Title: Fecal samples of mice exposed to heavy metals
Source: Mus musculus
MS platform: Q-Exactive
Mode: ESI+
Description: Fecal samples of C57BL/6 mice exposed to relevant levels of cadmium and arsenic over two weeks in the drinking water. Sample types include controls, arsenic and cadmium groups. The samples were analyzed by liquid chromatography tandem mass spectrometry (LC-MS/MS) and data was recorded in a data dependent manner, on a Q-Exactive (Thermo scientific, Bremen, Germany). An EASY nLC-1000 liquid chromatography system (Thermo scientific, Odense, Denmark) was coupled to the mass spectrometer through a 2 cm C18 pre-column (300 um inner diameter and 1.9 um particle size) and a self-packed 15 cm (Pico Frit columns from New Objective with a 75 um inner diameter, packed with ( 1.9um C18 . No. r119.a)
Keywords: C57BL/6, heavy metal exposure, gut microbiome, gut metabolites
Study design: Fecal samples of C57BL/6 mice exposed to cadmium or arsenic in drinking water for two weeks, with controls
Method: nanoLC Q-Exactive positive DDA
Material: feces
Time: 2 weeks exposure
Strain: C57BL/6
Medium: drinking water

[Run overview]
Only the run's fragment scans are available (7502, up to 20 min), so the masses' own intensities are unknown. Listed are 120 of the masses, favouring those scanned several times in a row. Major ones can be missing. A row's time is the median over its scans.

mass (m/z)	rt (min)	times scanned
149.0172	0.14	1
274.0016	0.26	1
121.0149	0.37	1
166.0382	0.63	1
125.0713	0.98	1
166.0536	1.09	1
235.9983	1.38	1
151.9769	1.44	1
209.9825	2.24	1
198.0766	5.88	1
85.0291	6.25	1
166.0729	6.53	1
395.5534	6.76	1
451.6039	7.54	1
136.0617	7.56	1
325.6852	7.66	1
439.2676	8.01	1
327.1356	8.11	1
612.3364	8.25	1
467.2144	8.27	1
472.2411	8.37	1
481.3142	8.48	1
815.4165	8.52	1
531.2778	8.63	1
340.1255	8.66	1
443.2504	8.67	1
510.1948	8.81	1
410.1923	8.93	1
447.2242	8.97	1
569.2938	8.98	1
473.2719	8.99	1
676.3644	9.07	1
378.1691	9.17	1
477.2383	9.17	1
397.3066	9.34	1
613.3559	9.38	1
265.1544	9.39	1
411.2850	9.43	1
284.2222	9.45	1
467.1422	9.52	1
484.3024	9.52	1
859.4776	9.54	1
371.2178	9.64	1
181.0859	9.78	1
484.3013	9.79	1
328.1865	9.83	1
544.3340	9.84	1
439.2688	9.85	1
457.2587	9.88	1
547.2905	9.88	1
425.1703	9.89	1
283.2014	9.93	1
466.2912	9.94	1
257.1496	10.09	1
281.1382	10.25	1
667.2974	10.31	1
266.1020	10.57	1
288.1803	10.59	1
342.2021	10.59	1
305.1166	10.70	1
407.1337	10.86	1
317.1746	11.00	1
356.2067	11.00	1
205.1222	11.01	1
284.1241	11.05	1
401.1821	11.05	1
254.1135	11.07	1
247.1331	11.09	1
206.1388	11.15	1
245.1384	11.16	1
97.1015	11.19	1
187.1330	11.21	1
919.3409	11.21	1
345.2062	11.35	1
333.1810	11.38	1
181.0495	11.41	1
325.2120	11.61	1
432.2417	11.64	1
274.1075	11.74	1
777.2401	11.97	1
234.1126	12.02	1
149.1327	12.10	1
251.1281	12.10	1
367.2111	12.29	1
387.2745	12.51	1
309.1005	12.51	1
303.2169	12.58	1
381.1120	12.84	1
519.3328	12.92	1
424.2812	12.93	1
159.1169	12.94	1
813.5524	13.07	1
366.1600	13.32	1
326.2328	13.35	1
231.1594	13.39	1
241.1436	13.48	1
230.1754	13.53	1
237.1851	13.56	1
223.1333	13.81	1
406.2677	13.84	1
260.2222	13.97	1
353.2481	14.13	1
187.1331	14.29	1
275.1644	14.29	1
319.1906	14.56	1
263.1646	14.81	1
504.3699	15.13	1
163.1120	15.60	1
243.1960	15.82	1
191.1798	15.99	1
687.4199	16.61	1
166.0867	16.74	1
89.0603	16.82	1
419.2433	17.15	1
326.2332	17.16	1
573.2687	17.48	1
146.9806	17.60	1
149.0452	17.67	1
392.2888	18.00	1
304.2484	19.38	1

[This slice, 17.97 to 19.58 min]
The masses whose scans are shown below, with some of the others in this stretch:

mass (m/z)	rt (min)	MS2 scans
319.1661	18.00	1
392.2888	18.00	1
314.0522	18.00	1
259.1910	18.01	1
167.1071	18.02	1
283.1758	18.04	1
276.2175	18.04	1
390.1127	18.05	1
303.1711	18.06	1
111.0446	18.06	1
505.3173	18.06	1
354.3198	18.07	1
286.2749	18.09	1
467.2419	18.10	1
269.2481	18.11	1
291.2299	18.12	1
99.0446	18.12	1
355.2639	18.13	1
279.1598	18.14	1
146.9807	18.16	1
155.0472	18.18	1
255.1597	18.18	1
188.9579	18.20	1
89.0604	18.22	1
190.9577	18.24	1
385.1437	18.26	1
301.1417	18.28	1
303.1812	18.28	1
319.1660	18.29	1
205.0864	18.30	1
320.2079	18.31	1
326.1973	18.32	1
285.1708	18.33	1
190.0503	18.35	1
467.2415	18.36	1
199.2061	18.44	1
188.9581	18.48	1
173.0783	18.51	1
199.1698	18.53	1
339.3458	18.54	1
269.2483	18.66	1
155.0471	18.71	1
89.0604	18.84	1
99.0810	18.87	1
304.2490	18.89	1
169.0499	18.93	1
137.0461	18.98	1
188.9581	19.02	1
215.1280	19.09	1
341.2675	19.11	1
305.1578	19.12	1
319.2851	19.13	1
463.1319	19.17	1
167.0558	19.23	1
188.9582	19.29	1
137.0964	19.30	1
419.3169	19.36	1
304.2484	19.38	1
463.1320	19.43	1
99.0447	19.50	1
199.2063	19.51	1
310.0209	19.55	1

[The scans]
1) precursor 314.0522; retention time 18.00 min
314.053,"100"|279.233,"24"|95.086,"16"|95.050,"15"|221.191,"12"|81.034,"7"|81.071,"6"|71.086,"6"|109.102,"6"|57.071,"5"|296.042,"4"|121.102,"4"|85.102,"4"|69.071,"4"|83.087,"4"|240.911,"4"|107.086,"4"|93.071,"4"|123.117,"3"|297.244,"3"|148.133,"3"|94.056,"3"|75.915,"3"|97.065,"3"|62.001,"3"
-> Mass differences fit H2O to 296.042. Small ions: 109.102 C8H13+, 107.086 C8H11+, 97.065 C6H9O+, 95.086 C7H11+, 95.050 C6H7O+, 93.071 C7H9+, 85.102 C6H13+, 83.087 C6H11+, 81.071 C6H9+, 81.034 C5H5O+, 71.086 C5H11+, 69.071 C5H9+, 57.071 C4H9+.

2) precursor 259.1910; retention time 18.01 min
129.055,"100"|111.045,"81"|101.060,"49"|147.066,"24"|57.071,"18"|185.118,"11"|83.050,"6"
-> Likely Mono(2-ethylhexyl) adipate, CCCCC(CC)COC(=O)CCCCC(=O)O or a close isomer (C14H26O4, [M+H]+). Estimated probability 0.82. Class: Fatty Acyls.
Ranked candidates for C14H26O4 [M+H]+: Mono(2-ethylhexyl) adipate, CCCCC(CC)COC(=O)CCCCC(=O)O (0.40) | Diisobutyl adipate, CC(C)COC(=O)CCCCC(=O)OCC(C)C (0.04) | something else (0.56)
Peak assignments: 57.071 = C4H9+ | 83.050 = C5H7O+ | 101.060 = C5H9O2+ | 111.045 = C6H7O2+ | 129.055 = C6H9O3+ | 147.066 = C6H11O4+ | 185.118 = C10H17O3+ loss of C4H10O

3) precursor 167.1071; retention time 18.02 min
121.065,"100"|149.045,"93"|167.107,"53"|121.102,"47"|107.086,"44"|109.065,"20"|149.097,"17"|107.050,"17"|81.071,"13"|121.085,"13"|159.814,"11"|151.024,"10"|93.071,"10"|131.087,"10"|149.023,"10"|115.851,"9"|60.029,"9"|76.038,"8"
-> Likely formula C10H14O2 ([M+H]+, ion C10H15O2+). Estimated probability 0.82.
Peak assignments: 81.071 = C6H9+ loss of C4H6O2 | 93.071 = C7H9+ loss of C3H6O2 | 107.050 = C7H7O+ loss of C3H8O | 107.086 = C8H11+ loss of C2H4O2 | 109.065 = C7H9O+ loss of C3H6O | 121.065 = C8H9O+ loss of C2H6O | 121.102 = C9H13+ loss of CH2O2 | 131.087 = C10H11+ loss of 2 H2O | 149.097 = C10H13O+ loss of H2O | 167.107 = C10H15O2+ (precursor)

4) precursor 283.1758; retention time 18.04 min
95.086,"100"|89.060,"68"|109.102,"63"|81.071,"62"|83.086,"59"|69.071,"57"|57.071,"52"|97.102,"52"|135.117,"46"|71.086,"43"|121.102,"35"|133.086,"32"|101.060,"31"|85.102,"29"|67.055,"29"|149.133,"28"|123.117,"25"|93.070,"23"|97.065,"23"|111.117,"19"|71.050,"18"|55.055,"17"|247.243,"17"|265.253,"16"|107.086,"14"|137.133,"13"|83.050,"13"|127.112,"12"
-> Likely formula C12H26O7 ([M+H]+, ion C12H27O7+). Estimated probability 0.76.
Ranked candidates for C12H26O7 [M+H]+: Hexaethylene glycol, OCCOCCOCCOCCOCCOCCO (0.29) | something else (0.71)
Peak assignments: 55.055 = C4H7+ | 57.071 = C4H9+ | 67.055 = C5H7+ | 69.071 = C5H9+ | 71.050 = C4H7O+ | 71.086 = C5H11+ | 81.071 = C6H9+ | 83.050 = C5H7O+ | 83.086 = C6H11+ | 85.102 = C6H13+ | 89.060 = C4H9O2+ | 93.070 = C7H9+ | 95.086 = C7H11+ | 97.065 = C6H9O+ | 97.102 = C7H13+ | 101.060 = C5H9O2+ | 107.086 = C8H11+ | 109.102 = C8H13+ | 111.117 = C8H15+ | 121.102 = C9H13+ | 123.117 = C9H15+ | 127.112 = C8H15O+ | 133.086 = C6H13O3+ | 135.117 = C10H15+ | 137.133 = C10H17+ | 149.133 = C11H17+

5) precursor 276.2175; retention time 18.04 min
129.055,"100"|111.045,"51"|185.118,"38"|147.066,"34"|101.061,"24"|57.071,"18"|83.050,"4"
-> [M+NH4]+ of C14H26O4, probably dibutyladipate, CCCCOC(=O)CCCCC(=O)OCCCC. Estimated probability 0.87. Class: Fatty Acyls.
Ranked candidates for C14H26O4 [M+NH4]+: dibutyladipate, CCCCOC(=O)CCCCC(=O)OCCCC (0.87) | Diisobutyl adipate, CC(C)COC(=O)CCCCC(=O)OCC(C)C (0.03) | something else (0.10)
Peak assignments: 57.071 = C4H9+ | 83.050 = C5H7O+ | 101.061 = C5H9O2+ | 111.045 = C6H7O2+ | 129.055 = C6H9O3+ | 147.066 = C6H11O4+

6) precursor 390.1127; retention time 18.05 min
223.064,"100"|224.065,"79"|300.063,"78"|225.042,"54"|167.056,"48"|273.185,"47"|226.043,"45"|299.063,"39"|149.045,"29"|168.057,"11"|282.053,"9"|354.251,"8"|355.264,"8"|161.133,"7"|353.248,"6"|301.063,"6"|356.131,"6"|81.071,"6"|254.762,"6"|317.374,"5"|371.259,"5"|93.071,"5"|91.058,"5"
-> Reads as siloxane background ion. Estimated probability 0.95.

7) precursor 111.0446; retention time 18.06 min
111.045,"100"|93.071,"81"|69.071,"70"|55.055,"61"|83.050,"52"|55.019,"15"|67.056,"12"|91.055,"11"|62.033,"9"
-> Likely formula C6H6O2 ([M+H]+, ion C6H7O2+).

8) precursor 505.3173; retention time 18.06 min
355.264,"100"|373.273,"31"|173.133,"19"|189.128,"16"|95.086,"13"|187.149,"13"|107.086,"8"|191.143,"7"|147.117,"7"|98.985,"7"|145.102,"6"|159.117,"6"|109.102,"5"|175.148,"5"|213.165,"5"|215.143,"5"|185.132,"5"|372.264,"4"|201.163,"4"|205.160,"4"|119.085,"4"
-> Best ion formula, uncertain: C29H45O7+. Estimated probability 0.58.
Peak assignments: 95.086 = C7H11+ | 107.086 = C8H11+ | 109.102 = C8H13+ | 119.085 = C9H11+ | 145.102 = C11H13+ | 147.117 = C11H15+ | 159.117 = C12H15+ | 173.133 = C13H17+ | 175.148 = C13H19+ | 187.149 = C14H19+ | 189.128 = C13H17O+ | 191.143 = C13H19O+ | 205.160 = C14H21O+ | 213.165 = C16H21+ | 215.143 = C15H19O+ | 355.264 = C24H35O2+

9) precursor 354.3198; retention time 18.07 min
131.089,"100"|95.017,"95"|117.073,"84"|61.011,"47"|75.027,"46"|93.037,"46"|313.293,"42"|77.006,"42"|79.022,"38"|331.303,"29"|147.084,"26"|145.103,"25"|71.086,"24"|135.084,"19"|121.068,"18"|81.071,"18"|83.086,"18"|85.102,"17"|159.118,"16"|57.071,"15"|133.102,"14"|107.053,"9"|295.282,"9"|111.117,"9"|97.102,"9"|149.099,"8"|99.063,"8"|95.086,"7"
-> Small ions: 133.102 C10H13+, 111.117 C8H15+, 97.102 C7H13+, 95.086 C7H11+, 85.102 C6H13+, 83.086 C6H11+, 81.071 C6H9+, 71.086 C5H11+, 57.071 C4H9+.

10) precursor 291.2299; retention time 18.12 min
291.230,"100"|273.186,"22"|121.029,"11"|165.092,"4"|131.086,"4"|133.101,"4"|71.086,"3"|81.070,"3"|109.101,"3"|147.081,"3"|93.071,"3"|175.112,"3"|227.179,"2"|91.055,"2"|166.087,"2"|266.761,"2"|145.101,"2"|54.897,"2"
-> Ion formula C17H32NaO2+; adduct and structure open. Another ion of the same compound would help confirm this.

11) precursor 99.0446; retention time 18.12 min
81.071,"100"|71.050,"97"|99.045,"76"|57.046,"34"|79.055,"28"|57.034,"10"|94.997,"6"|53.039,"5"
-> Best ion formula, uncertain: C5H7O2+. A better scan would help confirm this.

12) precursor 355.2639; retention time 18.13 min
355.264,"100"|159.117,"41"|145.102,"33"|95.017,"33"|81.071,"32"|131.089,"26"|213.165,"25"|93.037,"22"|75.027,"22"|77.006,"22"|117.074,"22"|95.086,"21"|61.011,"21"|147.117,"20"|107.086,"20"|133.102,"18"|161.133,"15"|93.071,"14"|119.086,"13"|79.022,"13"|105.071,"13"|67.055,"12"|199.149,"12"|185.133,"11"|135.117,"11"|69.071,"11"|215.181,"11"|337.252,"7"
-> Likely formula C24H38O4 ([M+H-2H2O]+, ion C24H35O2+). Estimated probability 0.74.
Ranked candidates for C24H38O4 [M+H-2H2O]+: 3a,7k-chenodeoxy-cholic-acid, CC(CCC(=O)O)C1CCC2C3C(=O)CC4CC(O)CCC4(C)C3CCC12C (0.05) | 3alpha,12beta-Dihydroxy-5beta-chol-6-en-24-oic Acid, CC(CCC(=O)O)C1CCC2C3C=CC4CC(O)CCC4(C)C3CC(O)C12C (0.04) | 7alpha,12alpha-Dihydroxy-5beta-chol-2-en-24-oic Acid, CC(CCC(=O)O)C1CCC2C3C(O)CC4CC=CCC4(C)C3CC(O)C12C (0.04) | CC(CCC(=O)O)C1CCC2C3CC(=O)C4CC(O)CCC4(C)C3CCC12C (0.03) | something else (0.84)
Peak assignments: 67.055 = C5H7+ | 69.071 = C5H9+ | 81.071 = C6H9+ | 93.071 = C7H9+ | 95.086 = C7H11+ | 105.071 = C8H9+ | 107.086 = C8H11+ | 119.086 = C9H11+ | 133.102 = C10H13+ | 135.117 = C10H15+ | 145.102 = C11H13+ | 147.117 = C11H15+ | 159.117 = C12H15+ | 161.133 = C12H17+ | 185.133 = C14H17+ | 199.149 = C15H19+ | 213.165 = C16H21+ | 215.181 = C16H23+ | 337.252 = C24H33O+ loss of H2O | 355.264 = C24H35O2+ (precursor)

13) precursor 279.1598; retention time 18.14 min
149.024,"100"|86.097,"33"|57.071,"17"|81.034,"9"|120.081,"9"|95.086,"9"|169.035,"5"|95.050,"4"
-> Small ions: 120.081 C8H10N+, 95.086 C7H11+, 86.097 C5H12N+, 81.034 C5H5O+, 57.071 C4H9+. Possible markers: 86.097 (leucine or isoleucine immonium).

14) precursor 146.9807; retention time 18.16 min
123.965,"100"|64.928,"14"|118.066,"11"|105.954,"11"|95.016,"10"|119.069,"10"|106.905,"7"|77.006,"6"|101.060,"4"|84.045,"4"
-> Reads as inorganic or metal-containing ion. Estimated probability 0.80.

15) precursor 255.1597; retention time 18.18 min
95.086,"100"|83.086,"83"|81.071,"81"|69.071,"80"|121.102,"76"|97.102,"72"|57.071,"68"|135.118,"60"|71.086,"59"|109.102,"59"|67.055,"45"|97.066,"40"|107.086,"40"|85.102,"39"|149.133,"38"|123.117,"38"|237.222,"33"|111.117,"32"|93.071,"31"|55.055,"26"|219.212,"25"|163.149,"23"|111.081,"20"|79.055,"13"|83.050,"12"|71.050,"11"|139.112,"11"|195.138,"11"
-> Likely formula C14H22O4 ([M+H]+, ion C14H23O4+). Estimated probability 0.77.
Peak assignments: 55.055 = C4H7+ | 57.071 = C4H9+ | 67.055 = C5H7+ | 69.071 = C5H9+ | 71.050 = C4H7O+ | 71.086 = C5H11+ | 79.055 = C6H7+ | 81.071 = C6H9+ | 83.050 = C5H7O+ | 83.086 = C6H11+ | 85.102 = C6H13+ | 93.071 = C7H9+ | 95.086 = C7H11+ | 97.066 = C6H9O+ | 97.102 = C7H13+ | 107.086 = C8H11+ | 109.102 = C8H13+ | 111.081 = C7H11O+ | 111.117 = C8H15+ | 121.102 = C9H13+ | 123.117 = C9H15+ | 135.118 = C10H15+ | 139.112 = C9H15O+ | 149.133 = C11H17+ | 163.149 = C12H19+ loss of C2H4O4 | 195.138 = C12H19O2+ loss of C2H4O2

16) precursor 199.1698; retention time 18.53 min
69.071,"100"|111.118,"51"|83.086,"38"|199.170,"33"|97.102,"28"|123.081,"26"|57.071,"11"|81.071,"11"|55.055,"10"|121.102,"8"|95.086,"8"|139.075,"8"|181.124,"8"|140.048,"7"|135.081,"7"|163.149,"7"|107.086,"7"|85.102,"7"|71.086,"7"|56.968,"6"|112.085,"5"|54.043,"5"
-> Likely formula C12H22O2 ([M+H]+, ion C12H23O2+). Estimated probability 0.72.
Peak assignments: 55.055 = C4H7+ | 57.071 = C4H9+ | 69.071 = C5H9+ | 71.086 = C5H11+ | 81.071 = C6H9+ | 83.086 = C6H11+ | 85.102 = C6H13+ | 95.086 = C7H11+ | 97.102 = C7H13+ | 107.086 = C8H11+ | 111.118 = C8H15+ loss of C4H8O2 | 121.102 = C9H13+ | 163.149 = C12H19+ loss of 2 H2O | 199.170 = C12H23O2+ (precursor)

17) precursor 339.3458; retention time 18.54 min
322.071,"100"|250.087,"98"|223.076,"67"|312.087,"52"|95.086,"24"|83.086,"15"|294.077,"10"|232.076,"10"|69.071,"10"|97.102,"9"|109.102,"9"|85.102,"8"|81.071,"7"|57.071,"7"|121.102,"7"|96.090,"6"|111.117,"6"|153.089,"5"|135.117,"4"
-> Small ions: 121.102 C9H13+, 111.117 C8H15+, 109.102 C8H13+, 97.102 C7H13+, 95.086 C7H11+, 85.102 C6H13+, 83.086 C6H11+, 81.071 C6H9+, 69.071 C5H9+, 57.071 C4H9+.

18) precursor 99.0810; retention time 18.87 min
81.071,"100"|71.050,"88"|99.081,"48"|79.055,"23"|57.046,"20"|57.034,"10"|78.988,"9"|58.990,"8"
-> Likely formula C6H10O ([M+H]+, ion C6H11O+). Estimated probability 0.79.
Ranked candidates for C6H10O [M+H]+: 1-cyclopropylprop-1-en-1-ol, CC=C(O)C1CC1 (0.25) | something else (0.75)
Peak assignments: 57.034 = C3H5O+ loss of C3H6 | 71.050 = C4H7O+ loss of C2H4 | 81.071 = C6H9+ loss of H2O | 99.081 = C6H11O+ (precursor)

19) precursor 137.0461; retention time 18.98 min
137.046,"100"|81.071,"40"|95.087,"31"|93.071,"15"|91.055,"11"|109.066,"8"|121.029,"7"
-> Ion formula C5H5N4O+; adduct and structure open.

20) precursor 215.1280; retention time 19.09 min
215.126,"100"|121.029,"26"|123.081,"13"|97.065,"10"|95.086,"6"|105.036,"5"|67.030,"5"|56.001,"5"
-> Small ions: 97.065 C6H9O+, 95.086 C7H11+.

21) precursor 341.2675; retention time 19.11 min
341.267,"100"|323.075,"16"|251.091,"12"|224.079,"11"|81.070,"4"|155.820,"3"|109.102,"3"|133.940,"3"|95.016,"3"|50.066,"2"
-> Ion formula C18H38NaO4+; adduct and structure open. Another ion of the same compound would help confirm this.

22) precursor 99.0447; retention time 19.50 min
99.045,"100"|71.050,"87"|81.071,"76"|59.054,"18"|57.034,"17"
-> Likely formula C5H6O2 ([M+H]+, ion C5H7O2+). A better scan would help confirm this. Estimated probability 0.72.
Ranked candidates for C5H6O2 [M+H]+: 3,3-dimethylcyclopropane-1,2-dione, CC1(C)C(=O)C1=O (0.06) | 1-(3-methyloxiren-2-yl)ethanone, CC(=O)C1=C(C)O1 (0.03) | CC1C=CC(=O)O1 (0.03) | something else (0.88)
Peak assignments: 57.034 = C3H5O+ loss of C2H2O | 71.050 = C4H7O+ loss of CO | 99.045 = C5H7O2+ (precursor)

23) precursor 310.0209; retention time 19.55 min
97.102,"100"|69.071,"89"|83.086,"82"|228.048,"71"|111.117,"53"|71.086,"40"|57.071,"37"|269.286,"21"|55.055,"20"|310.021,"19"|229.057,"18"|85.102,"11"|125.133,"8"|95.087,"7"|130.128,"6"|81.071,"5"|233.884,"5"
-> Ranked ion formulas (unconfirmed): C7H13NNaO9S+ 0.13; C7H15NNaO7P2+ 0.10. Small ions: 97.102 C7H13+, 95.087 C7H11+, 85.102 C6H13+, 83.086 C6H11+, 81.071 C6H9+, 71.086 C5H11+, 69.071 C5H9+, 57.071 C4H9+, 55.055 C4H7+.

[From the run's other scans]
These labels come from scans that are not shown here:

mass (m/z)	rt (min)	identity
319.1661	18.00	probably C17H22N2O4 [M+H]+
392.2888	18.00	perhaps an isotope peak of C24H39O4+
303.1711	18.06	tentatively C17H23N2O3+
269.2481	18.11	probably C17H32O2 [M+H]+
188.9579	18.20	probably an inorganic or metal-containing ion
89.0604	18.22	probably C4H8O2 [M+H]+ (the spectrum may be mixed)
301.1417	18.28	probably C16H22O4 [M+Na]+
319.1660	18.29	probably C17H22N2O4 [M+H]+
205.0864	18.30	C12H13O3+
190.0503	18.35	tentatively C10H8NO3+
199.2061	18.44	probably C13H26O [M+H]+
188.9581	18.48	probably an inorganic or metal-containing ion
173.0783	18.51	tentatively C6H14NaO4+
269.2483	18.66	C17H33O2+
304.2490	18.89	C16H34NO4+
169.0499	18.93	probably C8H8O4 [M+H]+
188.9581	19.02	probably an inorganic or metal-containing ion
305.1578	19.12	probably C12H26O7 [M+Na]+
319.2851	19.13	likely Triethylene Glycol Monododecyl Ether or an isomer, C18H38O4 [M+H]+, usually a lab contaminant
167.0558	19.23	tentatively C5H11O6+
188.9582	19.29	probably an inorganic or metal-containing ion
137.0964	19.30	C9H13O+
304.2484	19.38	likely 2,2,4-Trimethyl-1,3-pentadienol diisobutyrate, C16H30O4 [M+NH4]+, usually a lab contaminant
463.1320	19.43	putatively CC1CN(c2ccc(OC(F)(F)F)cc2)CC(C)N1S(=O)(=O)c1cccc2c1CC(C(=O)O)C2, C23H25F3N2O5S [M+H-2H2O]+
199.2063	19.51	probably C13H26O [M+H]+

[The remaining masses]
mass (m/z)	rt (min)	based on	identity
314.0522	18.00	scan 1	unassigned
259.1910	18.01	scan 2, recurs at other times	likely Mono(2-ethylhexyl) adipate or an isomer, C14H26O4 [M+H]+, usually a lab contaminant (perhaps background, or a peak's tail)
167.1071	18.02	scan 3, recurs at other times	probably C10H14O2 [M+H]+ (perhaps background, or a peak's tail)
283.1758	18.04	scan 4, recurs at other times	probably C12H26O7 [M+H]+ (perhaps background, or a peak's tail)
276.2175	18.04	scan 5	likely dibutyladipate, C14H26O4 [M+NH4]+, usually a lab contaminant
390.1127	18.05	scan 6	probably a siloxane background ion
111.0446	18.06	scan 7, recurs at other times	probably C6H6O2 [M+H]+ (perhaps background, or a peak's tail)
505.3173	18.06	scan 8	tentatively C29H45O7+
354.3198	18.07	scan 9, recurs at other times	unassigned (perhaps background, or a peak's tail)
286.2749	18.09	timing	probably [M+NH4]+ of the molecule that gives 269.2481 (C17H32O2)
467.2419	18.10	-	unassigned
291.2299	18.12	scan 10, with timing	probably [M+Na]+ of the molecule that gives 269.2481 (C17H32O2)
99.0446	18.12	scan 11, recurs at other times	tentatively C5H7O2+ (perhaps background, or a peak's tail)
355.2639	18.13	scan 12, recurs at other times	probably C24H38O4 [M+H-2H2O]+ (perhaps background, or a peak's tail)
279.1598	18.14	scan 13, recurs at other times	unassigned (perhaps background, or a peak's tail)
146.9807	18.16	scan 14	probably an inorganic or metal-containing ion
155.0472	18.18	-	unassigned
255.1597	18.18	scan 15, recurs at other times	probably C14H22O4 [M+H]+ (perhaps background, or a peak's tail)
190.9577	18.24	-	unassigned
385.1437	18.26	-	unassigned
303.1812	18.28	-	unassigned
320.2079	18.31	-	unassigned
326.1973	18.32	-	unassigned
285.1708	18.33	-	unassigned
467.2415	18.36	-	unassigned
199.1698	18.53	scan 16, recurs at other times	probably C12H22O2 [M+H]+ (perhaps background, or a peak's tail)
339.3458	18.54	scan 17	unassigned
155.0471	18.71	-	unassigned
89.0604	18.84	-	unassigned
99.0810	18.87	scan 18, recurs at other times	probably C6H10O [M+H]+ (perhaps background, or a peak's tail)
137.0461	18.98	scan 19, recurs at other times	probably C5H5N4O+ (perhaps background, or a peak's tail)
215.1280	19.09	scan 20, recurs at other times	unassigned (perhaps background, or a peak's tail)
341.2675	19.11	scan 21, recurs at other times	probably C18H38NaO4+ (perhaps background, or a peak's tail)
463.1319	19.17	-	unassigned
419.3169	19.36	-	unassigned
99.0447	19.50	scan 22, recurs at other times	probably C5H6O2 [M+H]+ (perhaps background, or a peak's tail)
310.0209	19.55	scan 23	unassigned

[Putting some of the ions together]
- At 18.11 min, 3 masses probably come from one molecule, C17H32O2: 269.2481 [M+H]+, 291.2299 [M+Na]+ and 286.2749 [M+NH4]+.